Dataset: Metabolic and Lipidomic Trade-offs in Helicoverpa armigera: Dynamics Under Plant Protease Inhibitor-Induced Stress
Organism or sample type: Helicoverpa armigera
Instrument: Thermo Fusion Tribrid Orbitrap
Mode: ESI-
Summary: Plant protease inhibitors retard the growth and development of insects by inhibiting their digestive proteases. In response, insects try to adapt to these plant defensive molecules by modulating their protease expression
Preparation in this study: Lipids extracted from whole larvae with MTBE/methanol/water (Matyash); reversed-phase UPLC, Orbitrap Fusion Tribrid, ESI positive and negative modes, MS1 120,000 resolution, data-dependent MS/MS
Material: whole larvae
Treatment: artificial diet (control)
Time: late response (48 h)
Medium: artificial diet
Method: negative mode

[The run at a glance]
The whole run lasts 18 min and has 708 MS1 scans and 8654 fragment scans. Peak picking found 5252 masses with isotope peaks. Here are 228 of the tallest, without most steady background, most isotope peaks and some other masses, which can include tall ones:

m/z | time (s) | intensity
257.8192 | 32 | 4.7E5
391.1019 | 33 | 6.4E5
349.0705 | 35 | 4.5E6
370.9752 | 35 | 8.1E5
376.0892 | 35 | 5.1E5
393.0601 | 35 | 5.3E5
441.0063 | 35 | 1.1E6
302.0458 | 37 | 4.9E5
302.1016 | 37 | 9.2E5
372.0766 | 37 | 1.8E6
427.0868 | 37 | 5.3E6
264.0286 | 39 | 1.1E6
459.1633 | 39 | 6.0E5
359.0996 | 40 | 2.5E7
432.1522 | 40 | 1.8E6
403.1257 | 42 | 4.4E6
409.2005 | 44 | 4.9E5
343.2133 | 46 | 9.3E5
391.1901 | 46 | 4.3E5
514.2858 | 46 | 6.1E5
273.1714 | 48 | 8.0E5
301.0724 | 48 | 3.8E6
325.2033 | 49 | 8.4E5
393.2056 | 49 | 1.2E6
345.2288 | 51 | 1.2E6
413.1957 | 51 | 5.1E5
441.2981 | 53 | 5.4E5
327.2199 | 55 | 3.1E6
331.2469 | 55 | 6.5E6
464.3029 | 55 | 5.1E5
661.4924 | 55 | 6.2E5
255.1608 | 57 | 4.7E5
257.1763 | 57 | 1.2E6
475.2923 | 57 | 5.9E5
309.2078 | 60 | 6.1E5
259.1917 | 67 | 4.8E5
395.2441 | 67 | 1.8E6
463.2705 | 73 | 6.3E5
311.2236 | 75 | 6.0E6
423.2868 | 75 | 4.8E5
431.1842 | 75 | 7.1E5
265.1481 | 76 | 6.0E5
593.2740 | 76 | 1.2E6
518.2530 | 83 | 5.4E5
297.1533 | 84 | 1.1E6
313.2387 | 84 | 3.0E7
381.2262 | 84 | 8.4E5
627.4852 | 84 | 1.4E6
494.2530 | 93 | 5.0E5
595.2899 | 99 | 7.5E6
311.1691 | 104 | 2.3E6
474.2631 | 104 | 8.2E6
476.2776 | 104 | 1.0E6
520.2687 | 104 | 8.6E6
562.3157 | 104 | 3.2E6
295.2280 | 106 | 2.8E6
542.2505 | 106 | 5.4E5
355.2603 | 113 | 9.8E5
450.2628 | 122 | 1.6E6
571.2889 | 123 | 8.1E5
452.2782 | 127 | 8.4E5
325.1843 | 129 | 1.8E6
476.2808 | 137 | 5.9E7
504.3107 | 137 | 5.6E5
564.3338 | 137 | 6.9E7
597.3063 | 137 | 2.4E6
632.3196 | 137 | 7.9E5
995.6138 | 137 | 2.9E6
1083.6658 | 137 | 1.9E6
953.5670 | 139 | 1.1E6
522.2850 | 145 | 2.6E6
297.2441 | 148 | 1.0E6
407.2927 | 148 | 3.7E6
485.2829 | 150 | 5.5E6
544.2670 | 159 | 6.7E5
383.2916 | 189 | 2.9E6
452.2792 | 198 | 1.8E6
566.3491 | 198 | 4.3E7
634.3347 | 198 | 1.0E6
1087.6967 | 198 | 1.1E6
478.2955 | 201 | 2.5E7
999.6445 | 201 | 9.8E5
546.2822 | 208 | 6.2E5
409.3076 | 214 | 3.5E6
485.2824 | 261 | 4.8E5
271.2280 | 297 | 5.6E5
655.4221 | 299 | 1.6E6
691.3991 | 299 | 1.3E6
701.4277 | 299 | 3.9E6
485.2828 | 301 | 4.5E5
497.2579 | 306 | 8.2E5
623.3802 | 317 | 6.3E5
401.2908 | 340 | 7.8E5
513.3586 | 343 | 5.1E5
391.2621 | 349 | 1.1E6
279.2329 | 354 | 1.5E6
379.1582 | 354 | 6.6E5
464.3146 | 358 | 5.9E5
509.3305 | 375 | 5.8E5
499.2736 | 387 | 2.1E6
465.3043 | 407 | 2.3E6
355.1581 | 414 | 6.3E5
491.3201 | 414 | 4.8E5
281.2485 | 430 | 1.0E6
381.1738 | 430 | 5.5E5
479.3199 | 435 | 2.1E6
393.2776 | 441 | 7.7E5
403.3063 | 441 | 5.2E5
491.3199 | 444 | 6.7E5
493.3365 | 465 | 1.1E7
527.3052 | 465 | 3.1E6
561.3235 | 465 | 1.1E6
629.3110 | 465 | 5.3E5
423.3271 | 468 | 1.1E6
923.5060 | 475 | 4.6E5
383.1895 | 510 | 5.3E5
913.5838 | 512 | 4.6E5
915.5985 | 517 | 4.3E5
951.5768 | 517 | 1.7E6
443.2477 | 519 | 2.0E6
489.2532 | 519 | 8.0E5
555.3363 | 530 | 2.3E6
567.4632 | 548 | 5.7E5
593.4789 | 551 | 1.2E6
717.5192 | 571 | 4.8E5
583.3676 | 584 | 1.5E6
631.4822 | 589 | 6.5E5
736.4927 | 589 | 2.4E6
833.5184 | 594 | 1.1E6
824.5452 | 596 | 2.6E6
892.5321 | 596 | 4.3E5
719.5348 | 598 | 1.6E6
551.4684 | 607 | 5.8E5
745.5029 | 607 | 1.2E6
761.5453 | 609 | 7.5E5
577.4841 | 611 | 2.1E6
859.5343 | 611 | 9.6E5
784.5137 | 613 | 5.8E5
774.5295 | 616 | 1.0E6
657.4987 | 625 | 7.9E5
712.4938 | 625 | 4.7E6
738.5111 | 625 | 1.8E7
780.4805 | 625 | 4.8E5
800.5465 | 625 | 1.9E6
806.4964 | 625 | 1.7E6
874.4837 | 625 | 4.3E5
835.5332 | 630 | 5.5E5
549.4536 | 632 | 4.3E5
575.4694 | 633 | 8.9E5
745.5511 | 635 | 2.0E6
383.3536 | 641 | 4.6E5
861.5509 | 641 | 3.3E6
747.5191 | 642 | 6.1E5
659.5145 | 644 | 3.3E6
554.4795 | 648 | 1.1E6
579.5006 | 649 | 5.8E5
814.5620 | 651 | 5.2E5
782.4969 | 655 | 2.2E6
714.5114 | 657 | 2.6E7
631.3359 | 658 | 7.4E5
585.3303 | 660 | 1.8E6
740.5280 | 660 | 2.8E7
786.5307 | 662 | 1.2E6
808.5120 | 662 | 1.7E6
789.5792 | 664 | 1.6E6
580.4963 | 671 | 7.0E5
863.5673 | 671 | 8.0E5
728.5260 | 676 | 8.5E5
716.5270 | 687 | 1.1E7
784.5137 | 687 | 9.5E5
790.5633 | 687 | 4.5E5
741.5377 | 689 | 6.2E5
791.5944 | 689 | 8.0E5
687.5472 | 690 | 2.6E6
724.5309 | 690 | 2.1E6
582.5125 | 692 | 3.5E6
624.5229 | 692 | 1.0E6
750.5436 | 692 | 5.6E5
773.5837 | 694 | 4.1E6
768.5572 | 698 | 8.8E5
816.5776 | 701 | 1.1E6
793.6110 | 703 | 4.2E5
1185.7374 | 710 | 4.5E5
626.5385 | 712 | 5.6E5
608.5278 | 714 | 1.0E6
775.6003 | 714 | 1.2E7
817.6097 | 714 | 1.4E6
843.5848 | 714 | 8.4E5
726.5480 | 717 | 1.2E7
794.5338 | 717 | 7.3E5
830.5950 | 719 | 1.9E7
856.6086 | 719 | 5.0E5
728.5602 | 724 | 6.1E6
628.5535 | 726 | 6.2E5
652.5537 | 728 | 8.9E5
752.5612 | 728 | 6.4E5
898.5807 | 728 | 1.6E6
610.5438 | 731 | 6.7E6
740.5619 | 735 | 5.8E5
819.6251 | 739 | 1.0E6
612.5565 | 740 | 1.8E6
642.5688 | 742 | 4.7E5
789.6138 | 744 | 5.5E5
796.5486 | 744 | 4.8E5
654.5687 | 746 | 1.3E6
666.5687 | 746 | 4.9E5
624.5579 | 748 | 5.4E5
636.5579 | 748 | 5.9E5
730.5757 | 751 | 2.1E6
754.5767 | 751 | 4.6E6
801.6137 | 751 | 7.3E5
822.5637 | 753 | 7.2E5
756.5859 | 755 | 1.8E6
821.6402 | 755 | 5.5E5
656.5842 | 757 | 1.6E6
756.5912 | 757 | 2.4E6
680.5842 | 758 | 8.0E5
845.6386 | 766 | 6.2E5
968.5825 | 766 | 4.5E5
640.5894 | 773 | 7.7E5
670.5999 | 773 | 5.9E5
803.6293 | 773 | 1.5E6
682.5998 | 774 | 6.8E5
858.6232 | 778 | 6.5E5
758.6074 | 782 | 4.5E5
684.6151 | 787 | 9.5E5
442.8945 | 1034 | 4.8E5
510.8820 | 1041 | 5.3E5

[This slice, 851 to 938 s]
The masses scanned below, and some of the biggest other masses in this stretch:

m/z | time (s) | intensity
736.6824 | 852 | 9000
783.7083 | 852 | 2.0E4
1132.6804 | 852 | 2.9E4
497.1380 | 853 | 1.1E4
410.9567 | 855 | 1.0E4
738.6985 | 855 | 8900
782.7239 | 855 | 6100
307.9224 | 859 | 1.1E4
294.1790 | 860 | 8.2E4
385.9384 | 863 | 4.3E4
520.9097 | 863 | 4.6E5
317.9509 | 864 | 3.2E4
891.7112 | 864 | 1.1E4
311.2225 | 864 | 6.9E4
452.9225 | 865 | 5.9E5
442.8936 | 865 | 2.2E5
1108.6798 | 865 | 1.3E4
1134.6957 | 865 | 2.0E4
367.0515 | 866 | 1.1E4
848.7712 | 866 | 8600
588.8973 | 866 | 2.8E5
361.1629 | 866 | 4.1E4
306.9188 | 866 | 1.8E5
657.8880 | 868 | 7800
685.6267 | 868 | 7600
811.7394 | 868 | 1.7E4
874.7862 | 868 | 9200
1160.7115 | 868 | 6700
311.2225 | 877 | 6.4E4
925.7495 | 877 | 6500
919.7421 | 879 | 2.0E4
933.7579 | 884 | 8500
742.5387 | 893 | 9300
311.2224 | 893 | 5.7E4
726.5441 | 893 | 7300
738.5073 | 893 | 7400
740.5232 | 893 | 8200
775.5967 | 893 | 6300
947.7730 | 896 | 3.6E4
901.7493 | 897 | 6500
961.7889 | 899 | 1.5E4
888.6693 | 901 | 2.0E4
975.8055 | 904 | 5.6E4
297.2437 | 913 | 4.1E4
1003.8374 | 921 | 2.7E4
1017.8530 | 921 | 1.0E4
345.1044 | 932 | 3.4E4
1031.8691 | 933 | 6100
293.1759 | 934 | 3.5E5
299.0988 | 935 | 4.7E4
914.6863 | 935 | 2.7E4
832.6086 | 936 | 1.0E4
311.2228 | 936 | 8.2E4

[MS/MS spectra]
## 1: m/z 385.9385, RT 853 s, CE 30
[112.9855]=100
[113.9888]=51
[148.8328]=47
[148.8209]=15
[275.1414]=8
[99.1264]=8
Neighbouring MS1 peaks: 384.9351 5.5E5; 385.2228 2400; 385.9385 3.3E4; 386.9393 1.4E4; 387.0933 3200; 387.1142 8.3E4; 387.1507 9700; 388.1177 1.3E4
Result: Reads as inorganic or metal-containing ion.

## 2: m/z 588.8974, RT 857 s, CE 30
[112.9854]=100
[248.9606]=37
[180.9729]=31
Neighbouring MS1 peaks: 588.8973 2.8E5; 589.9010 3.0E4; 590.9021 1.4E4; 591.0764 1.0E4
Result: Reads as inorganic or metal-containing ion.

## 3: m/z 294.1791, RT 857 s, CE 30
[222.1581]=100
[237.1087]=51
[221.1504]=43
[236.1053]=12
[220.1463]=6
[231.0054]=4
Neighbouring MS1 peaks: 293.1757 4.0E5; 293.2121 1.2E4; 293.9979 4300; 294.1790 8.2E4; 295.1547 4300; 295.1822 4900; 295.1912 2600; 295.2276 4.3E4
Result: Ion formula C17H25O4-; adduct and structure open. What was isolated is the M+1 isotope of that ion.

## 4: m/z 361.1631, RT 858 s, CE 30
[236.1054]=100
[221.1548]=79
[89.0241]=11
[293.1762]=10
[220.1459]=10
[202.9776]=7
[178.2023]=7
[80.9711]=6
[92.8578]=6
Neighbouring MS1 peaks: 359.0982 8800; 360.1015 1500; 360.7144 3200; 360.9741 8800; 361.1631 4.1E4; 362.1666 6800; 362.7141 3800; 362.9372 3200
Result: [M-H+HCOONa]- of C17H26O4; best candidate, uncertain: CC(C)(C)C1=CC(O)(CCC(=O)O)C=C(C(C)(C)C)C1=O. Another ion of the same compound would help confirm this.
Assigned peaks:
  89.0241 = C3H5O3-
  221.1548 = C14H21O2-
  236.1054 = C13H16O4-•
  293.1762 = C17H25O4- (loss of CHNaO2)

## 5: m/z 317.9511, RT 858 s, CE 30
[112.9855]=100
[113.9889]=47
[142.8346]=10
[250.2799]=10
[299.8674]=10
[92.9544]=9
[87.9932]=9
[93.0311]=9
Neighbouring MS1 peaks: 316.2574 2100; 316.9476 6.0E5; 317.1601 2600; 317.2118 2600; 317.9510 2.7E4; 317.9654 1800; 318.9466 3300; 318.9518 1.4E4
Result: Reads as inorganic or metal-containing ion. A better scan would help confirm this.

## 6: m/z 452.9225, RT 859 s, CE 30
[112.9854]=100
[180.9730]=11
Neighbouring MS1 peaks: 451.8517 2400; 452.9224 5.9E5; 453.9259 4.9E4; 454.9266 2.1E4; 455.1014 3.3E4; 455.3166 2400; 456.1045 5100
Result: Probably not a sample metabolite as such: salt cluster ion, C7H7O14Na6-.

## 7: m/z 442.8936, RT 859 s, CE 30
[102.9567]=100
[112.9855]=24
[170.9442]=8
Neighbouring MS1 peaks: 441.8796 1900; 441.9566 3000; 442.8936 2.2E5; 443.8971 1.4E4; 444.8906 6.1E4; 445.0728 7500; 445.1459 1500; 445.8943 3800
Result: Reads as inorganic or metal-containing ion.

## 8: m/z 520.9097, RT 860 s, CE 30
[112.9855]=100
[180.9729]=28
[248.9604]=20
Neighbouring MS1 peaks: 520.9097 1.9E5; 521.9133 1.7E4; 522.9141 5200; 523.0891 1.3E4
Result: Reads as inorganic or metal-containing ion.

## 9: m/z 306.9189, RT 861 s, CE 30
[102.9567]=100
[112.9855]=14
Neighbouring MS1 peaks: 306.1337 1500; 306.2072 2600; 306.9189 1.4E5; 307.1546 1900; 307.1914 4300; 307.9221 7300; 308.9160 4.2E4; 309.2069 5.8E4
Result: Reads as inorganic or metal-containing ion.

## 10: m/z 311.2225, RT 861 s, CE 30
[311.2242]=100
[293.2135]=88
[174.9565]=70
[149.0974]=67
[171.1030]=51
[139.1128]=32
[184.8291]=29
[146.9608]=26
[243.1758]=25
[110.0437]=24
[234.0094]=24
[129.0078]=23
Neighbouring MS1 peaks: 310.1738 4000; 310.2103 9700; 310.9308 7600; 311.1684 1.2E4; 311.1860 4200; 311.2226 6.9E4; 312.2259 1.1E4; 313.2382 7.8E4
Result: Ion formula C18H31O4-; adduct and structure open.
Assigned peaks:
  139.1128 = C9H15O-
  149.0974 = C10H13O-
  171.1030 = C9H15O3-
  243.1758 = C17H23O-
  293.2135 = C18H29O3- (loss of H2O)
  311.2242 = C18H31O4- precursor

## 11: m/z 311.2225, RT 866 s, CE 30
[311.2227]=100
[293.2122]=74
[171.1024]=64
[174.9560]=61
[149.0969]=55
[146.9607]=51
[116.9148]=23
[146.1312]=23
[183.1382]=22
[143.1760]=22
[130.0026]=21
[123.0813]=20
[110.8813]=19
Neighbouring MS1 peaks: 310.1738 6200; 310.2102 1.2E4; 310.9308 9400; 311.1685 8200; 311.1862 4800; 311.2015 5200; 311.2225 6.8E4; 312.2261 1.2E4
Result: Ion formula C18H31O4-; adduct and structure open.
Assigned peaks:
  123.0813 = C8H11O-
  149.0969 = C10H13O-
  171.1024 = C9H15O3-
  183.1382 = C11H19O2-
  293.2122 = C18H29O3- (loss of H2O)
  311.2227 = C18H31O4- precursor

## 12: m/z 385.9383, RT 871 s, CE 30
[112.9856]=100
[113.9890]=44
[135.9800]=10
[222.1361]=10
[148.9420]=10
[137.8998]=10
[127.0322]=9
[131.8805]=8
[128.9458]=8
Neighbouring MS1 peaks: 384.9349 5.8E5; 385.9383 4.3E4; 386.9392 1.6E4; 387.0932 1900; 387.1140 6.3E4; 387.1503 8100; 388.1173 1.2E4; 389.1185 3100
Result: Reads as inorganic or metal-containing ion.

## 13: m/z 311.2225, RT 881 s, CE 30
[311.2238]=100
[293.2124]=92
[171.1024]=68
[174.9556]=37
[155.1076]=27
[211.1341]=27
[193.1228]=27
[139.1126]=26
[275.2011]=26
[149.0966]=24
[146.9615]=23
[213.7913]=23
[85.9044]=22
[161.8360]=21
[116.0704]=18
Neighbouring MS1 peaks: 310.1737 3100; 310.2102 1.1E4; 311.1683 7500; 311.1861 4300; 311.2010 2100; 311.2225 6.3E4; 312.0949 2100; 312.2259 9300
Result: Ion formula C18H31O4-; adduct and structure open.
Assigned peaks:
  139.1126 = C9H15O-
  149.0966 = C10H13O-
  155.1076 = C9H15O2-
  171.1024 = C9H15O3-
  193.1228 = C12H17O2-
  211.1341 = C12H19O3-
  275.2011 = C18H27O2- (loss of 2 H2O)
  293.2124 = C18H29O3- (loss of H2O)
  311.2238 = C18H31O4- precursor

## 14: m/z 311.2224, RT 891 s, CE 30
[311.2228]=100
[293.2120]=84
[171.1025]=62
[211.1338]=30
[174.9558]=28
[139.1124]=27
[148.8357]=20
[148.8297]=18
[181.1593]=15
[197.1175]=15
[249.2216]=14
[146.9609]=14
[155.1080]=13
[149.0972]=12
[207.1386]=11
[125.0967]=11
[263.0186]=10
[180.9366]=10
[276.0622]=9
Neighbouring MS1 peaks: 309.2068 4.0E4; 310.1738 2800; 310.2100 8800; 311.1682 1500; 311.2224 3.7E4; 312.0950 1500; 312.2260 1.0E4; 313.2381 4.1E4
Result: Ion formula C18H31O4-; adduct and structure open. Class: Fatty Acyls.
Assigned peaks:
  125.0967 = C8H13O-
  139.1124 = C9H15O-
  149.0972 = C10H13O-
  155.1080 = C9H15O2-
  171.1025 = C9H15O3-
  181.1593 = C12H21O-
  197.1175 = C11H17O3-
  207.1386 = C13H19O2-
  211.1338 = C12H19O3-
  249.2216 = C17H29O- (loss of CH2O3)
  293.2120 = C18H29O3- (loss of H2O)
  311.2228 = C18H31O4- precursor

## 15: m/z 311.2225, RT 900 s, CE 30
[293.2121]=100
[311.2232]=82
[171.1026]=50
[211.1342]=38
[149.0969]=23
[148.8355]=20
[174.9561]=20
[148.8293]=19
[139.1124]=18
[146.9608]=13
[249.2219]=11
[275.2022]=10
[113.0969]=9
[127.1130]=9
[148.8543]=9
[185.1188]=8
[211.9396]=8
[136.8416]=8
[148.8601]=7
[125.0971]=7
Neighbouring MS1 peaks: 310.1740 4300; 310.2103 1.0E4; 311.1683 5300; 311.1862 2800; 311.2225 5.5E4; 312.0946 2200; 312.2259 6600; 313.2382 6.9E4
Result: Ion formula C18H31O4-; adduct and structure open.
Assigned peaks:
  113.0969 = C7H13O-
  125.0971 = C8H13O-
  127.1130 = C8H15O-
  139.1124 = C9H15O-
  149.0969 = C10H13O-
  171.1026 = C9H15O3-
  185.1188 = C10H17O3-
  211.1342 = C12H19O3-
  249.2219 = C17H29O- (loss of CH2O3)
  275.2022 = C18H27O2- (loss of 2 H2O)
  293.2121 = C18H29O3- (loss of H2O)
  311.2232 = C18H31O4- precursor

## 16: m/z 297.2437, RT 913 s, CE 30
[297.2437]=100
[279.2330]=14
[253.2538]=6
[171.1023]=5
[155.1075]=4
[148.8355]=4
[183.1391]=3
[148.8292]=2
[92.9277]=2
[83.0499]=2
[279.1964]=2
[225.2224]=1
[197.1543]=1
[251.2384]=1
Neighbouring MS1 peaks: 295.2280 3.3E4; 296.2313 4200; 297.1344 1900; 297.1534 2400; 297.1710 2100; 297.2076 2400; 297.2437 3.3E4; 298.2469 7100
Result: Ion formula C18H33O3-; adduct and structure open.
Assigned peaks:
  83.0499 = C5H7O-
  155.1075 = C9H15O2-
  171.1023 = C9H15O3-
  183.1391 = C11H19O2-
  197.1543 = C12H21O2-
  225.2224 = C15H29O- (loss of C3H4O2)
  251.2384 = C17H31O- (loss of CH2O2)
  253.2538 = C17H33O- (loss of CO2)
  279.2330 = C18H31O2- (loss of H2O)
  297.2437 = C18H33O3- precursor

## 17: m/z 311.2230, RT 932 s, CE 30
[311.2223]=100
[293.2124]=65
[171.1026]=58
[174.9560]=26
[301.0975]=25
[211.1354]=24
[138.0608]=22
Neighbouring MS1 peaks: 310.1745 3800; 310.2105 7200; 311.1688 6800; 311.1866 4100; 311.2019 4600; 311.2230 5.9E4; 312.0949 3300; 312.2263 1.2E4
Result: Ion formula C18H31O4-; adduct and structure open.
Assigned peaks:
  171.1026 = C9H15O3-
  211.1354 = C12H19O3-
  293.2124 = C18H29O3- (loss of H2O)
  311.2223 = C18H31O4- precursor

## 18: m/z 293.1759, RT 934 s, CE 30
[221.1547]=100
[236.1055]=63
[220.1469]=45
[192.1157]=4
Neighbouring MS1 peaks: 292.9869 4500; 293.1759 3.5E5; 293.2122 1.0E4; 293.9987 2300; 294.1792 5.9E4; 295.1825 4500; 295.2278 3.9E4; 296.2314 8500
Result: Formula only (level 4): ion C17H25O4-; adduct uncertain.
Assigned peaks:
  220.1469 = C14H20O2-•
  221.1547 = C14H21O2- (loss of C3H4O2)
  236.1055 = C13H16O4-•

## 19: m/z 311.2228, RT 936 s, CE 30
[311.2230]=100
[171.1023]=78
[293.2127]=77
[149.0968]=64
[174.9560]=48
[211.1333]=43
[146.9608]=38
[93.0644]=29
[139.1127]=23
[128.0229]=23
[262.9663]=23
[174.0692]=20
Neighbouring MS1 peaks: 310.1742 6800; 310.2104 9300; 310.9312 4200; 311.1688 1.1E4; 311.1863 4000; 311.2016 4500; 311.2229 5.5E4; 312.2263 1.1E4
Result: Ion formula C18H31O4-; adduct and structure open.
Assigned peaks:
  139.1127 = C9H15O-
  149.0968 = C10H13O-
  171.1023 = C9H15O3-
  211.1333 = C12H19O3-
  293.2127 = C18H29O3- (loss of H2O)
  311.2230 = C18H31O4- precursor

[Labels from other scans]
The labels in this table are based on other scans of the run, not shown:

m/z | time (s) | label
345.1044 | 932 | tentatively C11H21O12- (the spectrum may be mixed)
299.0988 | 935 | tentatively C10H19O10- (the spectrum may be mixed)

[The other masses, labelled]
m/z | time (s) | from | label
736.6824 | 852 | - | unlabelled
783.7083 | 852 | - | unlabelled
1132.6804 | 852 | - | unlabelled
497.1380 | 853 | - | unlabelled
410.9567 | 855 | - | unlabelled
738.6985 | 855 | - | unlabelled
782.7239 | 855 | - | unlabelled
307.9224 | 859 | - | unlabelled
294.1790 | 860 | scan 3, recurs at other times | perhaps an isotope peak of C17H25O4- (perhaps background, or a peak's tail)
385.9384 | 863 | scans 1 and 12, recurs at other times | probably an inorganic or metal-containing ion (perhaps background, or a peak's tail)
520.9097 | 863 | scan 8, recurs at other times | probably an inorganic or metal-containing ion (perhaps background, or a peak's tail)
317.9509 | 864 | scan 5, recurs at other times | probably an inorganic or metal-containing ion (perhaps background, or a peak's tail)
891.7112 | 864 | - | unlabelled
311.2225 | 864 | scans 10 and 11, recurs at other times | C18H31O4- (perhaps background, or a peak's tail)
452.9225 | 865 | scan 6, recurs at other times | probably a salt cluster ion (perhaps background, or a peak's tail)
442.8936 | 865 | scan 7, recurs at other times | probably an inorganic or metal-containing ion (perhaps background, or a peak's tail)
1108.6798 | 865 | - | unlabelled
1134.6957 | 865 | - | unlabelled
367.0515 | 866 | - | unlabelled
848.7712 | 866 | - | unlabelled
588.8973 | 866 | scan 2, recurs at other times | probably an inorganic or metal-containing ion (perhaps background, or a peak's tail)
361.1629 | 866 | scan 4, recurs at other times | tentatively CC(C)(C)C1=CC(O)(CCC(=O)O)C=C(C(C)(C)C)C1=O, C17H26O4 [M-H+HCOONa]-, usually a lab contaminant (perhaps background, or a peak's tail)
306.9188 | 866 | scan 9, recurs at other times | probably an inorganic or metal-containing ion (perhaps background, or a peak's tail)
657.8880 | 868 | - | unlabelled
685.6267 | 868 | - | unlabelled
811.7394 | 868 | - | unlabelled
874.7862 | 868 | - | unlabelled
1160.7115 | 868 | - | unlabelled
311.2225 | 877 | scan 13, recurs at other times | C18H31O4- (perhaps background, or a peak's tail)
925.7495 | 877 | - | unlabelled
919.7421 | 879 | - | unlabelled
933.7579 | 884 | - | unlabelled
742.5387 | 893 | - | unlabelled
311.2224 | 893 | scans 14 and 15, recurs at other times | C18H31O4- (perhaps background, or a peak's tail)
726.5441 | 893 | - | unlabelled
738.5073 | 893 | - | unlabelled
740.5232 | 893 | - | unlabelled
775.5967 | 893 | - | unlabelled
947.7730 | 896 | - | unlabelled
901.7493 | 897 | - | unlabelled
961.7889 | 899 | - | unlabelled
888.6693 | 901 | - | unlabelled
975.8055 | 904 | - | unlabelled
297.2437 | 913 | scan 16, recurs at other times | C18H33O3- (perhaps background, or a peak's tail)
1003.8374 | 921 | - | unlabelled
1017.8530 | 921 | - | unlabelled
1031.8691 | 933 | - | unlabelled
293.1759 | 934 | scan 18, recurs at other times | C17H25O4- (perhaps background, or a peak's tail)
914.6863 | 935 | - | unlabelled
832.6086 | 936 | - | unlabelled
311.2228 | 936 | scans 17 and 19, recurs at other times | C18H31O4- (perhaps background, or a peak's tail)